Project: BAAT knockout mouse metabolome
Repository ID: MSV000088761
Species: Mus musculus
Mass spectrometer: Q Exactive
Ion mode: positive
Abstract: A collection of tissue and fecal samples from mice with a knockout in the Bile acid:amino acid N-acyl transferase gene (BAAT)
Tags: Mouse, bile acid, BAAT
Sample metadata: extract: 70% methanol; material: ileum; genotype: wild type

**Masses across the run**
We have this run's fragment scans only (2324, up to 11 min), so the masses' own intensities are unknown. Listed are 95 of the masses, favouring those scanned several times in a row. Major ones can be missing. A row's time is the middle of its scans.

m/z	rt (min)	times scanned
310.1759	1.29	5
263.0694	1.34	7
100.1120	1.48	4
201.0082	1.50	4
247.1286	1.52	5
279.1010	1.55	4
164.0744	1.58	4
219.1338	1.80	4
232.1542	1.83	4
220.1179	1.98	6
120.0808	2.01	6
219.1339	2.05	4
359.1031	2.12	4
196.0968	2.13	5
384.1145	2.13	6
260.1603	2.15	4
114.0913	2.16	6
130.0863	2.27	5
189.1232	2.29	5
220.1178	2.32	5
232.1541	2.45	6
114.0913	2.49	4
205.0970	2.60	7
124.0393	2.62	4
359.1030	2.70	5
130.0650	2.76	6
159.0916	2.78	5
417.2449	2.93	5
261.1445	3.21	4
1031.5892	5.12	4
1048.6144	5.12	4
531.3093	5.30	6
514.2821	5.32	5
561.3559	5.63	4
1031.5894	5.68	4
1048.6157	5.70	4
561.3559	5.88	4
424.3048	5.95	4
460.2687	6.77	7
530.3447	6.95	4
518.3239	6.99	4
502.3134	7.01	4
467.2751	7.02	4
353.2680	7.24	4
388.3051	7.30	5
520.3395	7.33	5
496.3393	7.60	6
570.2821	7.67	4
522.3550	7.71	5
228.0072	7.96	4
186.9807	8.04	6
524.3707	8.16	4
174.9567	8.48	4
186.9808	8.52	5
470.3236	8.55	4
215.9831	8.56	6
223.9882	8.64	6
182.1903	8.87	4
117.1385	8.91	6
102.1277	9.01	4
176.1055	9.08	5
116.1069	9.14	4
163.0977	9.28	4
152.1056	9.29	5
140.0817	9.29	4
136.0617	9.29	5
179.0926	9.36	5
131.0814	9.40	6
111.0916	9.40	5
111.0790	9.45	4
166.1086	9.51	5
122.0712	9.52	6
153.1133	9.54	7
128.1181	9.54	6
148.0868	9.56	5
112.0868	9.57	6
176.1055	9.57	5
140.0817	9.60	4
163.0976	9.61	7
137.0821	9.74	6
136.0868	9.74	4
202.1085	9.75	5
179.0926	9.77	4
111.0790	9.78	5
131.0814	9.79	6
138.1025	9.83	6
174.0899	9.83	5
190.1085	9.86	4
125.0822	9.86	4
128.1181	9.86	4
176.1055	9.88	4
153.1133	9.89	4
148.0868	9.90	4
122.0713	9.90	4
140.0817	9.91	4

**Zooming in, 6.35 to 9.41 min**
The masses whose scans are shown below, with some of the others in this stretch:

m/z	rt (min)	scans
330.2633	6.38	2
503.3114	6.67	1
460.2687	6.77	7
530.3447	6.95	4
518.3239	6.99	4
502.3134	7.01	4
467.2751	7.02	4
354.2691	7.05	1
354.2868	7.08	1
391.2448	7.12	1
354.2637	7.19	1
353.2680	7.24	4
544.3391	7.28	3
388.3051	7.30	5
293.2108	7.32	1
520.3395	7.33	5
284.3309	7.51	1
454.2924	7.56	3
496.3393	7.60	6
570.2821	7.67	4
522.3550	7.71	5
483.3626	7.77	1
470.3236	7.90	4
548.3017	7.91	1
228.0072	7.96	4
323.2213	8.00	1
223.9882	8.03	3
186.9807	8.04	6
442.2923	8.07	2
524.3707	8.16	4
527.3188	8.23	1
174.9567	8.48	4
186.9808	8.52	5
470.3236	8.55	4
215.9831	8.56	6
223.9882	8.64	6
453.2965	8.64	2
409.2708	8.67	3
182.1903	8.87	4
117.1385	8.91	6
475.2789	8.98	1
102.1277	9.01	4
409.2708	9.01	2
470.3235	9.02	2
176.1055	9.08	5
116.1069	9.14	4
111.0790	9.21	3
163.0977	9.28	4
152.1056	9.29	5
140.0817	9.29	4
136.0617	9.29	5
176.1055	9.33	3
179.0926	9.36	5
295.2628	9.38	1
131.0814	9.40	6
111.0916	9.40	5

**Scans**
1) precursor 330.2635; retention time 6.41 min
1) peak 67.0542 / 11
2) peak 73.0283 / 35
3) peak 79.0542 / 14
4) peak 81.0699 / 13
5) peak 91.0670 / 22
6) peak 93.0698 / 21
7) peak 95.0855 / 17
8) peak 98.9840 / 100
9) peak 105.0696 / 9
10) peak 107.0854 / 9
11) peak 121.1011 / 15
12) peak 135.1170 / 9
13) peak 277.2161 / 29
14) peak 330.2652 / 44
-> Best ion formula, uncertain: C18H36NO4+.
Fragment ions: 330.2652 precursor | 277.2161 C18H29O2+ (2 H2O + NH3 lost) | 135.1170 C10H15+ | 121.1011 C9H13+ | 107.0854 C8H11+ | 105.0696 C8H9+ | 95.0855 C7H11+ | 93.0698 C7H9+ | 81.0699 C6H9+ | 79.0542 C6H7+ | 73.0283 C3H5O2+ | 67.0542 C5H7+

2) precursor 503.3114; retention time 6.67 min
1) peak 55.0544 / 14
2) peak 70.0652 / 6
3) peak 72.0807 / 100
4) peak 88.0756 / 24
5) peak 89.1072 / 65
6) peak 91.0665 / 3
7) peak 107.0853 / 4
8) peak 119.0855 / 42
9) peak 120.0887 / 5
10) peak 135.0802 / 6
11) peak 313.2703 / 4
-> Formula candidates: C28H43N2O6+, score 0.59. If C28H43N2O6+: assigned product ions: 135.0802 C9H11O+, 119.0855 C9H11+, 89.1072 C4H13N2+, 88.0756 C4H10NO+, 72.0807 C4H10N+, 70.0652 C4H8N+, 55.0544 C4H7+.

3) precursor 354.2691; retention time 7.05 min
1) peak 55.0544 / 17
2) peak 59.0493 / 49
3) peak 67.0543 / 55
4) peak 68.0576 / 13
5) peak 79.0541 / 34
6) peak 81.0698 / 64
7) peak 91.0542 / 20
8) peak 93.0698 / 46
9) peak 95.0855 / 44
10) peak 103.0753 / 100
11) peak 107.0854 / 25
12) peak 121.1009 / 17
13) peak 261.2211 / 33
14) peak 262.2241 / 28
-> By mass alone: 121.1009 C9H13+, 107.0854 C8H11+, 103.0753 C5H11O2+, 95.0855 C7H11+, 93.0698 C7H9+, 91.0542 C7H7+, 81.0698 C6H9+, 79.0541 C6H7+, 67.0543 C5H7+, 59.0493 C3H7O+, 55.0544 C4H7+.

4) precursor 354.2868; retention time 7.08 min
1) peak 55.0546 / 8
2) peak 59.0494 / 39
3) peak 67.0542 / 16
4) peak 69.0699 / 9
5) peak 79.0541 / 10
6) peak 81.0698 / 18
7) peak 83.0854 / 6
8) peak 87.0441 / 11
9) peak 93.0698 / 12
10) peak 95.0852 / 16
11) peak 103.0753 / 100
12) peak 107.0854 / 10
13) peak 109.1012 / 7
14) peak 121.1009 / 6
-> By mass alone: 121.1009 C9H13+, 109.1012 C8H13+, 107.0854 C8H11+, 103.0753 C5H11O2+, 95.0852 C7H11+, 93.0698 C7H9+, 87.0441 C4H7O2+, 83.0854 C6H11+, 81.0698 C6H9+, 79.0541 C6H7+, 69.0699 C5H9+, 67.0542 C5H7+, 59.0494 C3H7O+, 55.0546 C4H7+.

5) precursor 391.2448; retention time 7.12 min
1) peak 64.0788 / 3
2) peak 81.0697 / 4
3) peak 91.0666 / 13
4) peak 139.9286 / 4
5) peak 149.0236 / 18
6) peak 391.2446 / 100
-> C21H36NaO5+; most likely C21H36O5 as [M+Na]+. No structure assigned.
Fragment ions: 391.2446 precursor | 149.0236 C8H5O3+ | 81.0697 C6H9+
Possible structures for C21H36O5 [M+Na]+ (probability): 9% CCCCCCCc1ccc(OCCOCCOCCOCCO)cc1 (in silico) | 6% OCCCCCCCCCc1ccc(OCCOCCOCCO)cc1 (in silico) | 85% something else

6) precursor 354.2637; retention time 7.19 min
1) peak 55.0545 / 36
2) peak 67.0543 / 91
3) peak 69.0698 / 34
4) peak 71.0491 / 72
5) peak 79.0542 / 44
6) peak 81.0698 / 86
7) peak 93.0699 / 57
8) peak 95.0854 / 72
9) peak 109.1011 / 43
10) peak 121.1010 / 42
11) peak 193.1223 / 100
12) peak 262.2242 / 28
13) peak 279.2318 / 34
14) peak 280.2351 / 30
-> Precursor loses C2H5NO2 to 279.2318. Formula candidates: C20H36NO4+, score 0.87. If C20H36NO4+: fragments: 279.2318 C18H31O2+, 193.1223 C12H17O2+, 121.1010 C9H13+, 109.1011 C8H13+, 95.0854 C7H11+, 93.0699 C7H9+, 81.0698 C6H9+, 79.0542 C6H7+, 71.0491 C4H7O+, 69.0698 C5H9+, 67.0543 C5H7+, 55.0545 C4H7+.

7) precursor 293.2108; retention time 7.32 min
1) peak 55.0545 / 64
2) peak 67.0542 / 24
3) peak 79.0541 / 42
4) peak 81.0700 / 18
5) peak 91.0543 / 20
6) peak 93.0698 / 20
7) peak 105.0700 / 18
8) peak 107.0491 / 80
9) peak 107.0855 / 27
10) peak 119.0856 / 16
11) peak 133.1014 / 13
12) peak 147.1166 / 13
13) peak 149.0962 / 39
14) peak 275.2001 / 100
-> Likely the lipid FA 18:4;O (C18H28O3, [M+H]+).
Fragment ions: 275.2001 C18H27O2+ (H2O lost) | 149.0962 C10H13O+ | 147.1166 C11H15+ | 133.1014 C10H13+ | 119.0856 C9H11+ | 107.0855 C8H11+ | 107.0491 C7H7O+ | 105.0700 C8H9+ | 93.0698 C7H9+ | 91.0543 C7H7+ | 81.0700 C6H9+ | 79.0541 C6H7+ | 67.0542 C5H7+ | 55.0545 C4H7+

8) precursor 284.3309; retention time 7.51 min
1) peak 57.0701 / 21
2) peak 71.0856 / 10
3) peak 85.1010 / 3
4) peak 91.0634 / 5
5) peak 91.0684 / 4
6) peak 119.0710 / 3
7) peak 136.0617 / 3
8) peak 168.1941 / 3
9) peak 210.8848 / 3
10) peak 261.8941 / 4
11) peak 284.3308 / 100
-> The ion is C19H42N+. A better scan would help confirm this.
Fragment ions: 284.3308 precursor | 85.1010 C6H13+ | 71.0856 C5H11+ | 57.0701 C4H9+

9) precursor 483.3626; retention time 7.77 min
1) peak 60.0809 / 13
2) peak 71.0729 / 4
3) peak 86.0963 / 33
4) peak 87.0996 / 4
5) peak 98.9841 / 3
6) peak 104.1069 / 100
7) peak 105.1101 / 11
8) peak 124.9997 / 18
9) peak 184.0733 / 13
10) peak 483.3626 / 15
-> Likely the lipid LPC O-16:0 (C24H52NO6P, [M+H]+). What was isolated is the M+1 isotope of that ion.

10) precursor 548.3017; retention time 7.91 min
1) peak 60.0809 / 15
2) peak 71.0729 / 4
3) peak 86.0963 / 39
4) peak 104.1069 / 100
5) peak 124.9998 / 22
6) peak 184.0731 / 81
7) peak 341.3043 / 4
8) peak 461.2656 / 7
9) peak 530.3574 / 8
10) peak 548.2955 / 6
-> By mass alone: 104.1069 C5H14NO+, 86.0963 C5H12N+, 60.0809 C3H10N+. Formula candidates: C28H47NNaO6S+, score 0.09.

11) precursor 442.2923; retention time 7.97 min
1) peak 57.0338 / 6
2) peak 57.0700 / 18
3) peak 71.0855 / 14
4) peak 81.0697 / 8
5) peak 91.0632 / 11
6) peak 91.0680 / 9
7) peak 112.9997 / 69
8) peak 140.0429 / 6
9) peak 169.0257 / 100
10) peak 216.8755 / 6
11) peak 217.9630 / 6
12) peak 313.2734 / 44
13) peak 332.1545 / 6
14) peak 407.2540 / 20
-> Tentatively CCCCCCCCCCCCCCCC(=O)OCC(O)COP(=O)(O)OC or a related isomer (C20H41O7P, [M+NH4]+). Class: Glycerophospholipids.
Fragment ions: 407.2540 C20H40O6P+ (H2O + NH3 lost) | 313.2734 C19H37O3+ | 169.0257 C4H10O5P+ | 112.9997 CH6O4P+ | 81.0697 C6H9+ | 71.0855 C5H11+ | 57.0700 C4H9+ | 57.0338 C3H5O+

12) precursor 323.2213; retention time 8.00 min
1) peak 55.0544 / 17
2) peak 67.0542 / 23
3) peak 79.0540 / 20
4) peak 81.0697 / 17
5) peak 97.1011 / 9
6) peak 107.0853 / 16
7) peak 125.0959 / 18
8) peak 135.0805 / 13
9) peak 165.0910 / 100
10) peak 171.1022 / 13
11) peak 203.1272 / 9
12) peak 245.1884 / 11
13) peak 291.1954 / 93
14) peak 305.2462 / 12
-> Tentatively the lipid FA 18:4;O2 methyl ester (C19H30O4, [M+H]+).
Fragment ions: 291.1954 C18H27O3+ (CH4O lost) | 203.1272 C10H19O4+ | 171.1022 C9H15O3+ | 165.0910 C10H13O2+ | 135.0805 C9H11O+ | 125.0959 C8H13O+ | 107.0853 C8H11+ | 97.1011 C7H13+ | 81.0697 C6H9+ | 79.0540 C6H7+ | 67.0542 C5H7+ | 55.0544 C4H7+

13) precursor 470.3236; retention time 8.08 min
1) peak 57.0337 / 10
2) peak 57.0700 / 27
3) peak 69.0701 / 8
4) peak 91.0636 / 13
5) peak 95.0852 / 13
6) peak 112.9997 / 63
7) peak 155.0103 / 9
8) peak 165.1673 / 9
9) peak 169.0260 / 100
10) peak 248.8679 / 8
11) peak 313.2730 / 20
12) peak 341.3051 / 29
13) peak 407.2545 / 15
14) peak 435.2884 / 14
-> C22H49NO7P+; most likely C22H45O7P as [M+NH4]+. No structure assigned. Class: Glycerophospholipids.
Fragment ions: 407.2545 C20H40O6P+ | 341.3051 C21H41O3+ | 313.2730 C19H37O3+ | 169.0260 C4H10O5P+ | 155.0103 C3H8O5P+ | 112.9997 CH6O4P+ | 95.0852 C7H11+ | 69.0701 C5H9+ | 57.0700 C4H9+ | 57.0337 C3H5O+
Possible structures for C22H45O7P [M+NH4]+ (probability): 15% CCCCCCCCCCCCCCCC(=O)OCC(O)COP(=O)(OC)OCC (in silico) | 6% CCCCCCCCCCCCCCCCCC(=O)OCC(O)COP(=O)(O)OC | 79% something else

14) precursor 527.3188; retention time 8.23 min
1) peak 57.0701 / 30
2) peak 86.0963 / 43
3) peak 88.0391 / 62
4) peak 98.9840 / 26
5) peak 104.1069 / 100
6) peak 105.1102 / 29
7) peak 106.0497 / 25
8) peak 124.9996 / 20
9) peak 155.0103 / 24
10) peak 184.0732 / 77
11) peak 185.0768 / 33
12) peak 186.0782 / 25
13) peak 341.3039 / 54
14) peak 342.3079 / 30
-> Tentatively the lipid LPS 18:0 (C24H48NO9P, [M+H]+). What was isolated is the M+1 isotope of that ion.

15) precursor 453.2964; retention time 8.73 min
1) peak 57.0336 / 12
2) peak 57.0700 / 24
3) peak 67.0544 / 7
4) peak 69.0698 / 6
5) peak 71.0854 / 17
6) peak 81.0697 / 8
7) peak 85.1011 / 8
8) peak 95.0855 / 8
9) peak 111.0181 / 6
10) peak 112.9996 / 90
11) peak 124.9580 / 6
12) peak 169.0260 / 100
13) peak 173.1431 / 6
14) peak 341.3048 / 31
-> Tentatively CCCCCCCCCCCCCCCCCC(=O)OCC(O)COP(=O)(O)OC or a related isomer (C22H45O7P, [M+H]+).
Fragment ions: 341.3048 C21H41O3+ | 169.0260 C4H10O5P+ | 112.9996 CH6O4P+ | 95.0855 C7H11+ | 85.1011 C6H13+ | 81.0697 C6H9+ | 71.0854 C5H11+ | 69.0698 C5H9+ | 67.0544 C5H7+ | 57.0700 C4H9+ | 57.0336 C3H5O+

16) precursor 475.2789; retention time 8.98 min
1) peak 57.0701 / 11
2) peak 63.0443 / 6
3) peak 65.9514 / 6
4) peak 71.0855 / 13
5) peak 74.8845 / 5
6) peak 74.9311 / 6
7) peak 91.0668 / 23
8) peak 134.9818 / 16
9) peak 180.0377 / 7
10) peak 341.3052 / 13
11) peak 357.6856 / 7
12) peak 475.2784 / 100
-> Best ion formula, uncertain: C22H45NaO7P+.
Fragment ions: 475.2784 precursor | 341.3052 C21H41O3+ | 134.9818 CH5NaO4P+ | 71.0855 C5H11+ | 63.0443 C2H7O2+ | 57.0701 C4H9+
Possible structures for C22H45O7P [M+Na]+ (probability): 38% CCCCCCCCCCCCCCCCCC(=O)OCC(O)COP(=O)(O)OC | 62% something else

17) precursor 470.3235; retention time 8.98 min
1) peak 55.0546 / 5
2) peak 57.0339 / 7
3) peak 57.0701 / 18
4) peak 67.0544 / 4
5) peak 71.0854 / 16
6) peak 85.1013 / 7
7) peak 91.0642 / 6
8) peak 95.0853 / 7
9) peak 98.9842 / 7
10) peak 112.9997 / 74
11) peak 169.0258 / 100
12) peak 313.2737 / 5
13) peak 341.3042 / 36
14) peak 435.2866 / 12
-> Tentatively CCCCCCCCCCCCCCCCCC(=O)OCC(O)COP(=O)(O)OC or a related isomer (C22H45O7P, [M+NH4]+). Class: Glycerophospholipids.
Fragment ions: 435.2866 C22H44O6P+ (H2O + NH3 lost) | 341.3042 C21H41O3+ | 313.2737 C19H37O3+ | 169.0258 C4H10O5P+ | 112.9997 CH6O4P+ | 98.9842 H4O4P+ | 95.0853 C7H11+ | 85.1013 C6H13+ | 71.0854 C5H11+ | 67.0544 C5H7+ | 57.0701 C4H9+ | 57.0339 C3H5O+ | 55.0546 C4H7+

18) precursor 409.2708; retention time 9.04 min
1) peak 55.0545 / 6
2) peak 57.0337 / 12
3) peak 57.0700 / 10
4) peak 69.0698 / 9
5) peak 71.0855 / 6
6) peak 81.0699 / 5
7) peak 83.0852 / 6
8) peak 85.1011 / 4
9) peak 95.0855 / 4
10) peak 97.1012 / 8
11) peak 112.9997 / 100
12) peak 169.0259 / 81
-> C20H42O6P+; most likely C20H41O6P as [M+H]+. No structure assigned.
Fragment ions: 169.0259 C4H10O5P+ | 112.9997 CH6O4P+ | 97.1012 C7H13+ | 85.1011 C6H13+ | 83.0852 C6H11+ | 81.0699 C6H9+ | 71.0855 C5H11+ | 69.0698 C5H9+ | 57.0700 C4H9+ | 57.0337 C3H5O+ | 55.0545 C4H7+
Possible structures for C20H41O6P [M+H]+ (probability): 19% CCCCCCCCCCCCCCCC1OCC(COP(=O)(O)OC)O1 (in silico) | 81% something else

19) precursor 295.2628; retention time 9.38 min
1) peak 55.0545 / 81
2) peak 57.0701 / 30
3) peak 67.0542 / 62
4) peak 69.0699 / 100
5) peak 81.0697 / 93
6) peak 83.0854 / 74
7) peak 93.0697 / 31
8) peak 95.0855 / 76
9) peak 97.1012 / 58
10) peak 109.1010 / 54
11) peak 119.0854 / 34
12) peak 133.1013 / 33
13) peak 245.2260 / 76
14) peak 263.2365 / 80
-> Tentatively the lipid FA 18:1;O methyl ester (C19H36O3, [M+H-H2O]+).
Fragment ions: 263.2365 C18H31O+ (CH4O lost) | 245.2260 C18H29+ | 133.1013 C10H13+ | 119.0854 C9H11+ | 109.1010 C8H13+ | 97.1012 C7H13+ | 95.0855 C7H11+ | 93.0697 C7H9+ | 83.0854 C6H11+ | 81.0697 C6H9+ | 69.0699 C5H9+ | 67.0542 C5H7+ | 57.0701 C4H9+ | 55.0545 C4H7+

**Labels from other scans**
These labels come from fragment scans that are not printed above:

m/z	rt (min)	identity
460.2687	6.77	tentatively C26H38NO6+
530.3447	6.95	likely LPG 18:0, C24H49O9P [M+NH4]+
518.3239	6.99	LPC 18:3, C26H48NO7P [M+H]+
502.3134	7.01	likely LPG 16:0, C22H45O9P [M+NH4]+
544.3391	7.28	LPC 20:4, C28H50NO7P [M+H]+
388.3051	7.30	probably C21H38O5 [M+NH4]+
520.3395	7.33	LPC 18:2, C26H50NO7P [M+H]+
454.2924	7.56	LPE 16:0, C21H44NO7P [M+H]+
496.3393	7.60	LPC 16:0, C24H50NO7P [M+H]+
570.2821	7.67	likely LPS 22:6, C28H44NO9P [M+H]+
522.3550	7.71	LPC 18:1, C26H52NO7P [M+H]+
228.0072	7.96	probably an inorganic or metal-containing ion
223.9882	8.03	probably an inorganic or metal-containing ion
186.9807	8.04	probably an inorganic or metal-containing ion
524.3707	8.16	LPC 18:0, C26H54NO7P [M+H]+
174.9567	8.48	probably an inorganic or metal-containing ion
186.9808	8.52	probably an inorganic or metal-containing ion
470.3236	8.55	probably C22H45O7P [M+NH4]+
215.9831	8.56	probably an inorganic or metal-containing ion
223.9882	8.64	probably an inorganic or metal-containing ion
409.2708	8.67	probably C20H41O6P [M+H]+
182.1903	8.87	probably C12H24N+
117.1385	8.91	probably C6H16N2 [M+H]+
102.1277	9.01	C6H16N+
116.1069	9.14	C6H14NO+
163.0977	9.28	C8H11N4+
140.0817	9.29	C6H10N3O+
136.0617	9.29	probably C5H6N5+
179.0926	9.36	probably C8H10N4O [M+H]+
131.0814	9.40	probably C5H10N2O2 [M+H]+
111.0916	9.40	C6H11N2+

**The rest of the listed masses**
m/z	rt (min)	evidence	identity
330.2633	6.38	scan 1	tentatively C18H36NO4+
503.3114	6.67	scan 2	no label
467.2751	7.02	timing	probably [M+H-H2O]+ of the molecule that gives 502.3134 (likely LPG 16:0)
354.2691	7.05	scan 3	no label
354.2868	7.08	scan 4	no label
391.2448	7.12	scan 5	probably C21H36O5 [M+Na]+
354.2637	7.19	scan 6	no label
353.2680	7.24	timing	probably [M+H-H2O]+ of the molecule that gives 388.3051 (C21H38O5)
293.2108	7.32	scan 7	likely FA 18:4;O, C18H28O3 [M+H]+
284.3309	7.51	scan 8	probably C19H42N+
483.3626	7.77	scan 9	perhaps an isotope peak of C24H53NO6P+
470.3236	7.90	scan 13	probably C22H45O7P [M+NH4]+
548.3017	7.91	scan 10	no label
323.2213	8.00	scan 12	tentatively FA 18:4;O2 methyl ester, C19H30O4 [M+H]+
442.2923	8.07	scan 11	tentatively CCCCCCCCCCCCCCCC(=O)OCC(O)COP(=O)(O)OC or an isomer, C20H41O7P [M+NH4]+
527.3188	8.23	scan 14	perhaps an isotope peak of C24H49NO9P+
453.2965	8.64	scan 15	tentatively CCCCCCCCCCCCCCCCCC(=O)OCC(O)COP(=O)(O)OC or an isomer, C22H45O7P [M+H]+
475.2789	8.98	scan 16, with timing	probably [M+Na]+ of the molecule that gives 470.3235 (tentatively CCCCCCCCCCCCCCCCCC(=O)OCC(O)COP(=O)(O)OC or an isomer)
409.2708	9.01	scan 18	probably C20H41O6P [M+H]+
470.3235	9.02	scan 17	tentatively CCCCCCCCCCCCCCCCCC(=O)OCC(O)COP(=O)(O)OC or an isomer, C22H45O7P [M+NH4]+
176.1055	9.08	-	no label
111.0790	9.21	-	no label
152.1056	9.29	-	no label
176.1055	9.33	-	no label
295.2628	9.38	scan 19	tentatively FA 18:1;O methyl ester, C19H36O3 [M+H-H2O]+

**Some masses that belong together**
- At 7.01 min, 2 masses probably come from one molecule, likely LPG 16:0 (C22H45O9P): 502.3134 [M+NH4]+ and 467.2751 [M+H-H2O]+.
- At 7.30 min, 2 masses probably come from one molecule, C21H38O5: 388.3051 [M+NH4]+ and 353.2680 [M+H-H2O]+.
- At 9.02 min, 2 masses probably come from one molecule, tentatively CCCCCCCCCCCCCCCCCC(=O)OCC(O)COP(=O)(O)OC or an isomer (C22H45O7P): 470.3235 [M+NH4]+ and 475.2789 [M+Na]+.